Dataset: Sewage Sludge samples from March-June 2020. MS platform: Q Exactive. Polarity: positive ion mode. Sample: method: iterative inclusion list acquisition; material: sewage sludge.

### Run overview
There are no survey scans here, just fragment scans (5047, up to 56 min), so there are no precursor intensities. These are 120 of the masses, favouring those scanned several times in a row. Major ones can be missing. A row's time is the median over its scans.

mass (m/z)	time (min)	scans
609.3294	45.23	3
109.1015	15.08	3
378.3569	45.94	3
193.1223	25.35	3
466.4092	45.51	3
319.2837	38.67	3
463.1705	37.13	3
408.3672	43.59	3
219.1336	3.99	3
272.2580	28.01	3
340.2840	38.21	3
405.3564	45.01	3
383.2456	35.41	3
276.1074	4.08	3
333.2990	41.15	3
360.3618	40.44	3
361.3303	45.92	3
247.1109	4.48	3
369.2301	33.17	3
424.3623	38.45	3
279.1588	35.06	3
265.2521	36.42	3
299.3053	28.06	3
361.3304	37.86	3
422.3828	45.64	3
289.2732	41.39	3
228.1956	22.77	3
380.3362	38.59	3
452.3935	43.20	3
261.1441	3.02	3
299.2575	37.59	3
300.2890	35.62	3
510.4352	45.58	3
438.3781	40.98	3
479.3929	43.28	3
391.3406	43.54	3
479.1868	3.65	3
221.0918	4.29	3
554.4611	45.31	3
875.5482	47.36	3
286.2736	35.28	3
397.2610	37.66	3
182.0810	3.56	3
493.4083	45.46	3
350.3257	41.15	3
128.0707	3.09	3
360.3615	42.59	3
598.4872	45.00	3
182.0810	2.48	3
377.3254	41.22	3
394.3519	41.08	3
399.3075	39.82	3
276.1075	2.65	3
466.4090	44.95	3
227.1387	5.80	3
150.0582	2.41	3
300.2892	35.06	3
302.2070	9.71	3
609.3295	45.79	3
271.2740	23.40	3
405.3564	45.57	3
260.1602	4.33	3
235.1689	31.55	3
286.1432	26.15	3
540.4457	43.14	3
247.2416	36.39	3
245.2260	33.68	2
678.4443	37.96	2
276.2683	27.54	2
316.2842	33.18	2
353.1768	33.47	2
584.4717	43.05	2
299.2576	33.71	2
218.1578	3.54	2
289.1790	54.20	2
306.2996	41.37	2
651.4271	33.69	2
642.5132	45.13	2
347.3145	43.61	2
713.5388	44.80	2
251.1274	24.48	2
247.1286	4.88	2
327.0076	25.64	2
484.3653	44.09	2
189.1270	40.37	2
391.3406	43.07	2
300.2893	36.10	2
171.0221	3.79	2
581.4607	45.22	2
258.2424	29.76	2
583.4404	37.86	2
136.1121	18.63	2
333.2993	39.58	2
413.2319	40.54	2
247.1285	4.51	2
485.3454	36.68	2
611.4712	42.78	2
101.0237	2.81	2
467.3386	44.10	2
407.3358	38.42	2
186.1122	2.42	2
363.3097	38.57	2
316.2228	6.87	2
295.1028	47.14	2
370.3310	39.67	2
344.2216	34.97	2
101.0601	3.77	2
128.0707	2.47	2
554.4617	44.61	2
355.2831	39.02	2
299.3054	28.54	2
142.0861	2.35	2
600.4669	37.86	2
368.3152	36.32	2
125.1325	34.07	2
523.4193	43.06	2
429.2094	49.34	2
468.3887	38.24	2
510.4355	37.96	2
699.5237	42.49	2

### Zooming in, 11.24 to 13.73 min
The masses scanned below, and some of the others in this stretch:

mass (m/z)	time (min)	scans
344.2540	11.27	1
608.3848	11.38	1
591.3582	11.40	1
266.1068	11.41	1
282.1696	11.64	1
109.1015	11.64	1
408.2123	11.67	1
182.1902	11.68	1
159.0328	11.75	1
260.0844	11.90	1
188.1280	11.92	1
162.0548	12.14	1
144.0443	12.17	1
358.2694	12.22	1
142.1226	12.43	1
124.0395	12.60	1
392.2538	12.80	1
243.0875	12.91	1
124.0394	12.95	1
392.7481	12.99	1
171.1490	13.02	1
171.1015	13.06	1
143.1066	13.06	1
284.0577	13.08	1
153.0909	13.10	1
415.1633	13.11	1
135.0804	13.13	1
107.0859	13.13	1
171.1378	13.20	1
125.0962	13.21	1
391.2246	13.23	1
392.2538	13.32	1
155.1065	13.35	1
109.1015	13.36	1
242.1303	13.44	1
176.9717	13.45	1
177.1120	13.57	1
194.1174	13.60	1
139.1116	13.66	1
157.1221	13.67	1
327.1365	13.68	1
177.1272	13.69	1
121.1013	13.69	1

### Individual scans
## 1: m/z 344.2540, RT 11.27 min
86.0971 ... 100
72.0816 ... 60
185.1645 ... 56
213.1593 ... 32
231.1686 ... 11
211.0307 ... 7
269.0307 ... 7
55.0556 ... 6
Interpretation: Likely formula C17H33N3O4 ([M+H]+, ion C17H34N3O4+). Likely class: Polypeptides.
Ranked candidates for C17H33N3O4 [M+H]+:
Val-Ile-Ile, CCC(C)C(NC(=O)C(NC(=O)C(N)C(C)C)C(C)CC)C(=O)O (0.06)
Val-Ile-Leu, CCC(C)C(NC(=O)C(N)C(C)C)C(=O)NC(CC(C)C)C(=O)O (0.04)
Val-Leu-Ile, CCC(C)C(NC(=O)C(CC(C)C)NC(=O)C(N)C(C)C)C(=O)O (0.03)
none of these (0.87)
Peaks:
72.0816: C4H10N+
86.0971: C5H12N+
185.1645: C10H21N2O+

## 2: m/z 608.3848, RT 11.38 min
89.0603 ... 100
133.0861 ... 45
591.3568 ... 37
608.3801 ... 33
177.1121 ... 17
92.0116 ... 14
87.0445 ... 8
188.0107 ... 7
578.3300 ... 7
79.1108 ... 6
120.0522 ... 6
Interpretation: [M+NH4]+ of C26H54O14: HO-PEG13-OH, OCCOCCOCCOCCOCCOCCOCCOCCOCCOCCOCCOCCOCCO. Likely class: Organooxygen compounds.
Ranked candidates for C26H54O14 [M+NH4]+:
HO-PEG13-OH, OCCOCCOCCOCCOCCOCCOCCOCCOCCOCCOCCOCCOCCO (0.93)
none of these (0.07)
Peaks:
87.0445: C4H7O2+
89.0603: C4H9O2+ (piece *CCOCCO)
133.0861: C6H13O3+ (piece *CCOCCOCCO)
177.1121: C8H17O4+ (piece *CCOCCOCCOCCO)
608.3801: precursor

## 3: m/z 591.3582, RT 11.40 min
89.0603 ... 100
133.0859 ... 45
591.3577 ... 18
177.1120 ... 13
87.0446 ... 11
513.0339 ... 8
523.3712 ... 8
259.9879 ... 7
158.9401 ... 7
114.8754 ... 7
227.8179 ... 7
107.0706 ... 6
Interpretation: Comes out with scan 2, and the two masses fit one molecule, C26H54O14, as [M+NH4]+ there and [M+H]+ here. [M+H]+ of C26H54O14: HO-PEG13-OH, OCCOCCOCCOCCOCCOCCOCCOCCOCCOCCOCCOCCOCCO. Likely class: Organooxygen compounds.
Ranked candidates for C26H54O14 [M+H]+:
HO-PEG13-OH, OCCOCCOCCOCCOCCOCCOCCOCCOCCOCCOCCOCCOCCO (0.94)
none of these (0.06)
Peaks:
87.0446: C4H7O2+
89.0603: C4H9O2+ (piece *CCOCCO)
107.0706: C4H11O3+ (piece *OCCOCCO)
133.0859: C6H13O3+ (piece *CCOCCOCCO)
177.1120: C8H17O4+ (piece *CCOCCOCCOCCO)
591.3577: precursor

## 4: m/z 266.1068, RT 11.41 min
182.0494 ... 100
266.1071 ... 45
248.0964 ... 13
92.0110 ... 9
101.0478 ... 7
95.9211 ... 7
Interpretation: [M+H]+ of C11H15N5OS; best candidate, uncertain: CSc1nc(NCC=C(C)CO)c2[nH]cnc2n1.
Ranked candidates for C11H15N5OS [M+H]+:
CSc1nc(NCC=C(C)CO)c2[nH]cnc2n1 (0.66)
none of these (0.34)
Peaks:
182.0494: C6H8N5S+ loss of C5H8O
248.0964: C11H14N5S+ loss of H2O
266.1071: precursor

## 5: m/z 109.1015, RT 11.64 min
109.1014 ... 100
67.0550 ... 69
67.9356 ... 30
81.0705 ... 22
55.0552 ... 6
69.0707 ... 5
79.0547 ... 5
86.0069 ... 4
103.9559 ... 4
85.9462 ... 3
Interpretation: The ion is C8H13+.
Peaks:
55.0552: C4H7+ loss of C4H6
67.0550: C5H7+ loss of C3H6
69.0707: C5H9+ loss of C3H4
79.0547: C6H7+ loss of C2H6
81.0705: C6H9+ loss of C2H4
109.1014: precursor

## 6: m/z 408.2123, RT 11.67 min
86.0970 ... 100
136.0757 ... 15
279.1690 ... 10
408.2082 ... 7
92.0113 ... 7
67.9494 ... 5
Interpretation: Likely formula C20H29N3O6 ([M+H]+, ion C20H30N3O6+). Likely class: Carboxylic acids and derivatives. A better scan would help confirm this.
Ranked candidates for C20H29N3O6 [M+H]+:
CC(C)CC(NC(=O)CCC(N)C(=O)O)C(=O)NC(Cc1ccccc1)C(=O)O (in silico) (0.18)
CCC(C)C(NC(=O)CCC(N)C(=O)O)C(=O)NC(Cc1ccccc1)C(=O)O (0.11)
none of these (0.71)
Peaks:
86.0970: C5H12N+
136.0757: C8H10NO+

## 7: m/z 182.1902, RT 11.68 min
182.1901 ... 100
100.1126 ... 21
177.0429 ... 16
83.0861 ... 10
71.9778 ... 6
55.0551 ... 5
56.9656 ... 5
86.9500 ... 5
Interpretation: The ion is C12H24N+.
Peaks:
55.0551: C4H7+
83.0861: C6H11+ loss of C6H13N
100.1126: C6H14N+ loss of C6H10
182.1901: precursor

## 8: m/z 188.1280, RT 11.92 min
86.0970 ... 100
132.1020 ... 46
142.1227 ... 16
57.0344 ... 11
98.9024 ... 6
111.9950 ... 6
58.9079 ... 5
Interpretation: Likely formula C9H17NO3 ([M+H]+, ion C9H18NO3+). Likely class: Carboxylic acids and derivatives.
Ranked candidates for C9H17NO3 [M+H]+:
4-methyl-2-(propanoylamino)pentanoic acid, CCC(=O)NC(CC(C)C)C(=O)O (0.21)
none of these (0.79)
Peaks:
57.0344: C3H5O+
86.0970: C5H12N+
132.1020: C6H14NO2+ loss of C3H4O
142.1227: C8H16NO+ loss of CH2O2

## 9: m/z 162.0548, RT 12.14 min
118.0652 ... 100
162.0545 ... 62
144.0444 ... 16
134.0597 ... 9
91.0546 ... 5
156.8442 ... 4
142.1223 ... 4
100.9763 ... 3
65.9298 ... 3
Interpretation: The ion is C9H8NO2+.
Peaks:
91.0546: C7H7+ loss of C2HNO2
118.0652: C8H8N+ loss of CO2
134.0597: C8H8NO+ loss of CO
144.0444: C9H6NO+ loss of H2O
162.0545: precursor

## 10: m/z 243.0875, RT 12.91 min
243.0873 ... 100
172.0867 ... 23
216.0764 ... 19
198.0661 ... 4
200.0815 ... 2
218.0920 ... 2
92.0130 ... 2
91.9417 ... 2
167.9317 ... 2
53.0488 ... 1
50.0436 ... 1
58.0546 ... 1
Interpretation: [M+H]+ of C12H10N4O2: lumichrome, Cc1cc2nc3[nH]c(=O)[nH]c(=O)c3nc2cc1C. Likely class: Pteridines and derivatives.
Ranked candidates for C12H10N4O2 [M+H]+:
lumichrome, Cc1cc2nc3[nH]c(=O)[nH]c(=O)c3nc2cc1C (0.93)
none of these (0.07)
Peaks:
172.0867: C10H10N3+ loss of C2HNO2
198.0661: C11H8N3O+ loss of CH3NO
200.0815: C11H10N3O+ loss of HNCO
243.0873: precursor

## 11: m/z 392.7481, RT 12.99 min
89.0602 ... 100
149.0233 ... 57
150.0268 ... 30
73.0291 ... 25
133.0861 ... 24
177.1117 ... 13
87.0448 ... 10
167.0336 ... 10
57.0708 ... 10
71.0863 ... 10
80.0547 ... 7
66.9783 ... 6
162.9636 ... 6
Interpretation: Small ions: 149.0233 C8H5O3+, 133.0861 C6H13O3+, 89.0602 C4H9O2+, 73.0291 C3H5O2+. Possible markers: 149.0233 (phthalate), 133.0861 (polyethylene glycol unit), 89.0602 (polyethylene glycol unit).

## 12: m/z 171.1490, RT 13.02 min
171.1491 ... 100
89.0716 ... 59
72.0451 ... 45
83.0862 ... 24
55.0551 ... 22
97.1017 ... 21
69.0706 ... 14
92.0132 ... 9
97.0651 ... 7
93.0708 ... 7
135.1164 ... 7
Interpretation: Likely formula C9H18N2O ([M+H]+, ion C9H19N2O+).
Ranked candidates for C9H18N2O [M+H]+:
3-Cyclohexyl-1,1-dimethylurea, CN(C)C(=O)NC1CCCCC1 (0.48)
none of these (0.52)
Peaks:
55.0551: C4H7+
69.0706: C5H9+
72.0451: C3H6NO+ loss of C6H13N
83.0862: C6H11+ loss of C3H8N2O
89.0716: C3H9N2O+ loss of C6H10
93.0708: C7H9+
97.0651: C6H9O+ loss of C3H10N2
97.1017: C7H13+ loss of C2H6N2O
171.1491: precursor

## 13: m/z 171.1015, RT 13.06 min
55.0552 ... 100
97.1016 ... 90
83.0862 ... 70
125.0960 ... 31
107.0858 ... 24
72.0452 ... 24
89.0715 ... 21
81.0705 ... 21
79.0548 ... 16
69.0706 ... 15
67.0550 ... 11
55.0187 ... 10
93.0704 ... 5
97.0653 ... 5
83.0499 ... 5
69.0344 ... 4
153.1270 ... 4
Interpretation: The ion is C9H15O3+. Likely class: Lactones.
Peaks:
55.0187: C3H3O+
55.0552: C4H7+
67.0550: C5H7+
69.0344: C4H5O+
69.0706: C5H9+
79.0548: C6H7+ loss of C3H8O3
81.0705: C6H9+ loss of C3H6O3
83.0499: C5H7O+ loss of C4H8O2
83.0862: C6H11+ loss of C3H4O3
93.0704: C7H9+ loss of C2H6O3
97.0653: C6H9O+ loss of C3H6O2
97.1016: C7H13+ loss of C2H2O3
107.0858: C8H11+ loss of CH2O2 + H2O
125.0960: C8H13O+ loss of CH2O2

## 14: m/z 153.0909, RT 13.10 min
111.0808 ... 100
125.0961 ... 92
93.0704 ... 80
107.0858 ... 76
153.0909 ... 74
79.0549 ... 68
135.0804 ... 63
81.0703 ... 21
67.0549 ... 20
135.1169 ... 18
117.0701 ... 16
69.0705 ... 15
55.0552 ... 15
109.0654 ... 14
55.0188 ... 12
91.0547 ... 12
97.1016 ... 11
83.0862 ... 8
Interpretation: The ion is C9H13O2+.
Peaks:
55.0188: C3H3O+ loss of C6H10O
55.0552: C4H7+ loss of C5H6O2
67.0549: C5H7+ loss of C4H6O2
69.0705: C5H9+ loss of C4H4O2
79.0549: C6H7+ loss of C3H6O2
81.0703: C6H9+ loss of C3H4O2
83.0862: C6H11+ loss of C3H2O2
91.0547: C7H7+ loss of C2H6O2
93.0704: C7H9+ loss of C2H4O2
97.1016: C7H13+ loss of C2O2
107.0858: C8H11+ loss of CH2O2
109.0654: C7H9O+ loss of C2H4O
111.0808: C7H11O+ loss of C2H2O
117.0701: C9H9+ loss of 2 H2O
125.0961: C8H13O+ loss of CO
135.0804: C9H11O+ loss of H2O
153.0909: precursor

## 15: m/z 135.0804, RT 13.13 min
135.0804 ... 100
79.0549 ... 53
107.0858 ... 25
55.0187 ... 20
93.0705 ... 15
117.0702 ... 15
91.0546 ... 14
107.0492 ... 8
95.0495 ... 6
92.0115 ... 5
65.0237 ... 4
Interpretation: The ion is C9H11O+.
Ranked candidates for C9H12O2 [M+H-H2O]+:
3a-hydroxy-5,6,7,7a-tetrahydro-4H-inden-1-one, O=C1C=CC2(O)CCCCC12 (0.05)
7-hydroxy-3a,4,5,6,7,7a-hexahydroinden-1-one, O=C1C=CC2CCCC(O)C12 (0.03)
3-(cyclohexen-1-yl)prop-2-enoic acid, O=C(O)C=CC1=CCCCC1 (0.03)
none of these (0.89)
Peaks:
55.0187: C3H3O+ loss of C6H8
79.0549: C6H7+ loss of C3H4O
91.0546: C7H7+ loss of C2H4O
93.0705: C7H9+ loss of C2H2O
95.0495: C6H7O+ loss of C3H4
107.0492: C7H7O+ loss of C2H4
107.0858: C8H11+ loss of CO
117.0702: C9H9+ loss of H2O
135.0804: precursor

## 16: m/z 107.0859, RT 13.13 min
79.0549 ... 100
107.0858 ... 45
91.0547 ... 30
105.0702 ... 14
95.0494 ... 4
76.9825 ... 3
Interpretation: The ion is C8H11+.
Peaks:
79.0549: C6H7+ loss of C2H4
91.0547: C7H7+ loss of CH4
107.0858: precursor

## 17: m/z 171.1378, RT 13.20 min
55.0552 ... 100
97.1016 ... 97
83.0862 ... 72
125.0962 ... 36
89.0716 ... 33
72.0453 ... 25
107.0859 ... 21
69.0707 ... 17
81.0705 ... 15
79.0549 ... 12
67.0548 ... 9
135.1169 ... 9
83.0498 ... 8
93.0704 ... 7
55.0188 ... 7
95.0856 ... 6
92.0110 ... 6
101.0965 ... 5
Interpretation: The ion is C10H19O2+.
Peaks:
55.0188: C3H3O+
55.0552: C4H7+
67.0548: C5H7+
69.0707: C5H9+
79.0549: C6H7+
81.0705: C6H9+ loss of C4H10O2
83.0498: C5H7O+ loss of C5H12O
83.0862: C6H11+ loss of C4H8O2
93.0704: C7H9+
95.0856: C7H11+ loss of C3H8O2
97.1016: C7H13+ loss of C3H6O2
101.0965: C6H13O+ loss of C4H6O
107.0859: C8H11+
125.0962: C8H13O+ loss of C2H6O
135.1169: C10H15+ loss of 2 H2O

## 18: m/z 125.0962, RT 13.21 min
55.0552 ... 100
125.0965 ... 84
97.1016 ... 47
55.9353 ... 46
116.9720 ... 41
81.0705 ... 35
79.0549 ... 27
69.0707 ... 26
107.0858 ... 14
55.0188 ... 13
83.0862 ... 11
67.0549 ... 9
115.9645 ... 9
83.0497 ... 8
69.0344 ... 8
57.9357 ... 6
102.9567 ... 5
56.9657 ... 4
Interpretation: The ion is C8H13O+.
Peaks:
55.0188: C3H3O+ loss of C5H10
55.0552: C4H7+ loss of C4H6O
67.0549: C5H7+ loss of C3H6O
69.0344: C4H5O+ loss of C4H8
69.0707: C5H9+ loss of C3H4O
79.0549: C6H7+ loss of C2H6O
81.0705: C6H9+ loss of C2H4O
83.0497: C5H7O+ loss of C3H6
83.0862: C6H11+ loss of C2H2O
97.1016: C7H13+ loss of CO
107.0858: C8H11+ loss of H2O
125.0965: precursor

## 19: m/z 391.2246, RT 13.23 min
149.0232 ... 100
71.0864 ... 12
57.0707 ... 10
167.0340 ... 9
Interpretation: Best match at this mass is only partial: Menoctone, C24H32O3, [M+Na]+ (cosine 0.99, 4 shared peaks). Small ions: 149.0232 C8H5O3+. Possible markers: 149.0232 (phthalate).

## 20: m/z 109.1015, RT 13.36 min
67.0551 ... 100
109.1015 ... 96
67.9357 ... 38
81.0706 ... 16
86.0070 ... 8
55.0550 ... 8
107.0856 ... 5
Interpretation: The ion is C8H13+.
Peaks:
55.0550: C4H7+ loss of C4H6
67.0551: C5H7+ loss of C3H6
81.0706: C6H9+ loss of C2H4
109.1015: precursor

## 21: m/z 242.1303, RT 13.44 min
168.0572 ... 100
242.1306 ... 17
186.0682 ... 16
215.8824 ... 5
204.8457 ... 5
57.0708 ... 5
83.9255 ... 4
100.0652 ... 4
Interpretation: [M+H]+ of C13H20ClNO: threo-Dihydrobupropion, CC(NC(C)(C)C)C(O)c1cccc(Cl)c1. Likely class: Benzene and substituted derivatives.
Ranked candidates for C13H20ClNO [M+H]+:
threo-Dihydrobupropion, CC(NC(C)(C)C)C(O)c1cccc(Cl)c1 (0.96)
none of these (0.04)
Peaks:
57.0708: C4H9+ (piece *C(C)(C)C)
168.0572: C9H11ClN+ loss of C4H10O
186.0682: C9H13ClNO+ (piece *NC(C)C(O)c1cccc(Cl)c1)
242.1306: precursor

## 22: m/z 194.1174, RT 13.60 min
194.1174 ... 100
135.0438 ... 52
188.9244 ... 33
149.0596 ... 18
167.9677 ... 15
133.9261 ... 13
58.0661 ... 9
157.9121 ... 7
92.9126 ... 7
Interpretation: The ion is C11H16NO2+.
Ranked candidates for C11H15NO2 [M+H]+:
3,4-Methylenedioxy-N-methylamphetamine (MDMA), CNC(C)Cc1ccc2c(c1)OCO2 (0.42)
1,3-Benzodioxolylbutanamine, CCC(N)Cc1ccc2c(c1)OCO2 (0.07)
Lobivine, CN(C)CCc1ccc2c(c1)OCO2 (0.06)
3,4-Methylenedioxyphentermine, CC(C)(N)Cc1ccc2c(c1)OCO2 (0.04)
none of these (0.41)
Peaks:
58.0661: C3H8N+
135.0438: C8H7O2+ loss of C3H9N
149.0596: C9H9O2+ loss of C2H7N
194.1174: precursor

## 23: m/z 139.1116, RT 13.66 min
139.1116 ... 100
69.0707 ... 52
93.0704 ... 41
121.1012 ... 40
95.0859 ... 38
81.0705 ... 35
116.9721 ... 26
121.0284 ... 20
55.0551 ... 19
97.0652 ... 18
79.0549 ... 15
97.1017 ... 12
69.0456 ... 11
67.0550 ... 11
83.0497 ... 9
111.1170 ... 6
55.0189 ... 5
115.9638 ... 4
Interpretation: The ion is C9H15O+.
Ranked candidates for C9H14O [M+H]+:
Trans,cis-2,6-Nonadienal, CCC=CCCC=CC=O (0.08)
none of these (0.92)
Peaks:
55.0189: C3H3O+ loss of C6H12
55.0551: C4H7+ loss of C5H8O
67.0550: C5H7+ loss of C4H8O
69.0707: C5H9+ loss of C4H6O
79.0549: C6H7+ loss of C3H8O
81.0705: C6H9+ loss of C3H6O
83.0497: C5H7O+ loss of C4H8
93.0704: C7H9+ loss of C2H6O
95.0859: C7H11+ loss of C2H4O
97.0652: C6H9O+ loss of C3H6
97.1017: C7H13+ loss of C2H2O
111.1170: C8H15+ loss of CO
121.1012: C9H13+ loss of H2O
139.1116: precursor

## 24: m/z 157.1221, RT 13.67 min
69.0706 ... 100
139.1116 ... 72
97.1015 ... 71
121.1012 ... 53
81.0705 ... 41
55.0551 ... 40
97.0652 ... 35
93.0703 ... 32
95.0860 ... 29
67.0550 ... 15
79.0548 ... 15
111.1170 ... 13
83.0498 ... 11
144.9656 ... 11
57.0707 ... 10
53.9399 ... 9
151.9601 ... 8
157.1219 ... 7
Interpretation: [M+H]+ of C9H16O2; a weak lead is Delta-nonalactone, CCCCC1CCCC(=O)O1 or something close to it. Likely class: Lactones.
Ranked candidates for C9H16O2 [M+H]+:
Delta-nonalactone, CCCCC1CCCC(=O)O1 (0.14)
-Nonanolactone, CCCCCC1CCC(=O)O1 (0.14)
3-Methyl-4-octanolide, CCCCC1OC(=O)CC1C (0.05)
4-Hydroxynonenal, CCCCCC(O)C=CC=O (0.03)
none of these (0.64)
Peaks:
55.0551: C4H7+
57.0707: C4H9+
67.0550: C5H7+ loss of C4H10O2
69.0706: C5H9+ loss of C4H8O2
79.0548: C6H7+
81.0705: C6H9+ loss of C3H8O2
83.0498: C5H7O+ loss of C4H10O
93.0703: C7H9+
95.0860: C7H11+ loss of C2H6O2
97.0652: C6H9O+ loss of C3H8O
97.1015: C7H13+ loss of C2H4O2
111.1170: C8H15+ loss of CH2O2
121.1012: C9H13+ loss of 2 H2O
139.1116: C9H15O+ loss of H2O
157.1219: precursor

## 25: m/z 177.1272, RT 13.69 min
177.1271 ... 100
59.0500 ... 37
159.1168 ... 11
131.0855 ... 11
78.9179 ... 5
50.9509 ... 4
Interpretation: Likely formula C12H16O ([M+H]+, ion C12H17O+).
Ranked candidates for C12H16O [M+H]+:
2,4-dimethyl-3,4,5,6-tetrahydronaphthalen-1-ol, CC1=C(O)C2=C(CCC=C2)C(C)C1 (0.33)
1-(2-methylphenyl)pent-1-en-3-ol, CCC(O)C=Cc1ccccc1C (0.10)
1-tert-butyl-1,3-dihydro-2-benzofuran, CC(C)(C)C1OCc2ccccc21 (0.07)
2-(3-methylphenyl)pentan-3-one, CCC(=O)C(C)c1cccc(C)c1 (0.06)
none of these (0.44)
Peaks:
59.0500: C3H7O+
131.0855: C10H11+ loss of C2H6O
159.1168: C12H15+ loss of H2O
177.1271: precursor

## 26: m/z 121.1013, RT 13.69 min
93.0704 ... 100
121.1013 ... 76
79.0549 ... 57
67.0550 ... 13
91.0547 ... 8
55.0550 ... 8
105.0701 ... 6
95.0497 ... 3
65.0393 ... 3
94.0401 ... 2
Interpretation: Elutes with scan 24, and together they fit one molecule, C9H16O2, as [M+H]+ there and [M+H-2H2O]+ here. So this ion is probably C9H13+.
Peaks:
55.0550: C4H7+ loss of C5H6
67.0550: C5H7+ loss of C4H6
79.0549: C6H7+ loss of C3H6
91.0547: C7H7+ loss of C2H6
93.0704: C7H9+ loss of C2H4
105.0701: C8H9+ loss of CH4
121.1013: precursor

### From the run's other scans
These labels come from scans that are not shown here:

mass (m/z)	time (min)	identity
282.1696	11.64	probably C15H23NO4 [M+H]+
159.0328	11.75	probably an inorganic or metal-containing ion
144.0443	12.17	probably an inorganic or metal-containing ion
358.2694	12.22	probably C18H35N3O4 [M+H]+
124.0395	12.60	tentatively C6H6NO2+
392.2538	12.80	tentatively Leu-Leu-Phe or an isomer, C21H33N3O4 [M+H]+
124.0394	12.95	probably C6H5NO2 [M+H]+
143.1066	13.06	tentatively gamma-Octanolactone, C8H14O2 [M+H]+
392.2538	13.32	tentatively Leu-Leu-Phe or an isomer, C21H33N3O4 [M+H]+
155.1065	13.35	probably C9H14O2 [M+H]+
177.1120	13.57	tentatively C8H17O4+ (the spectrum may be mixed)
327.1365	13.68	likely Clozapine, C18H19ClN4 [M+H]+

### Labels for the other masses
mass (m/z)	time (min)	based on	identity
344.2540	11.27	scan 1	probably C17H33N3O4 [M+H]+
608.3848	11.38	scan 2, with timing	probably [M+NH4]+ of the molecule that gives 591.3582 (HO-PEG13-OH), usually a lab contaminant
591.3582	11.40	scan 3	HO-PEG13-OH, C26H54O14 [M+H]+, usually a lab contaminant
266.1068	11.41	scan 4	tentatively CSc1nc(NCC=C(C)CO)c2[nH]cnc2n1, C11H15N5OS [M+H]+
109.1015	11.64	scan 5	C8H13+
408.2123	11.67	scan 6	probably C20H29N3O6 [M+H]+
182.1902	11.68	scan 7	C12H24N+
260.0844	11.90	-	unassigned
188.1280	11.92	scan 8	probably C9H17NO3 [M+H]+
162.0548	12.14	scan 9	C9H8NO2+
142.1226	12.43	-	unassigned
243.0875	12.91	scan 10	lumichrome, C12H10N4O2 [M+H]+
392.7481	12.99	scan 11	unassigned
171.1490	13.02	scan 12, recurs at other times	probably C9H18N2O [M+H]+ (perhaps background, or a peak's tail)
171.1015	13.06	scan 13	C9H15O3+
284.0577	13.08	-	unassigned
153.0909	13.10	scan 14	C9H13O2+
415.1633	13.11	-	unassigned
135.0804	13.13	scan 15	C9H11O+
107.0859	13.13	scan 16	C8H11+
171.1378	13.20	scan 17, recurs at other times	C10H19O2+ (perhaps background, or a peak's tail)
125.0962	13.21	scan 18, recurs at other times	C8H13O+ (perhaps background, or a peak's tail)
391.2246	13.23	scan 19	unassigned
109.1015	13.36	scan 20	C8H13+
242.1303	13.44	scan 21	threo-Dihydrobupropion, C13H20ClNO [M+H]+
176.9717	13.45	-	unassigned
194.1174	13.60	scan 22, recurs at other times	C11H16NO2+ (perhaps background, or a peak's tail)
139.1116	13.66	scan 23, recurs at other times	C9H15O+ (perhaps background, or a peak's tail)
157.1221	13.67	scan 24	tentatively Delta-nonalactone or an isomer, C9H16O2 [M+H]+
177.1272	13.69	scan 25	probably C12H16O [M+H]+
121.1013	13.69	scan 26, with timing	probably [M+H-2H2O]+ of the molecule that gives 157.1221 (tentatively Delta-nonalactone or an isomer)

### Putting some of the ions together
- At 11.40 min, 2 masses probably come from one molecule, HO-PEG13-OH (C26H54O14), usually a lab contaminant: 591.3582 [M+H]+ and 608.3848 [M+NH4]+.
- At 13.67 min, 2 masses probably come from one molecule, tentatively Delta-nonalactone or an isomer (C9H16O2): 157.1221 [M+H]+ and 121.1013 [M+H-2H2O]+.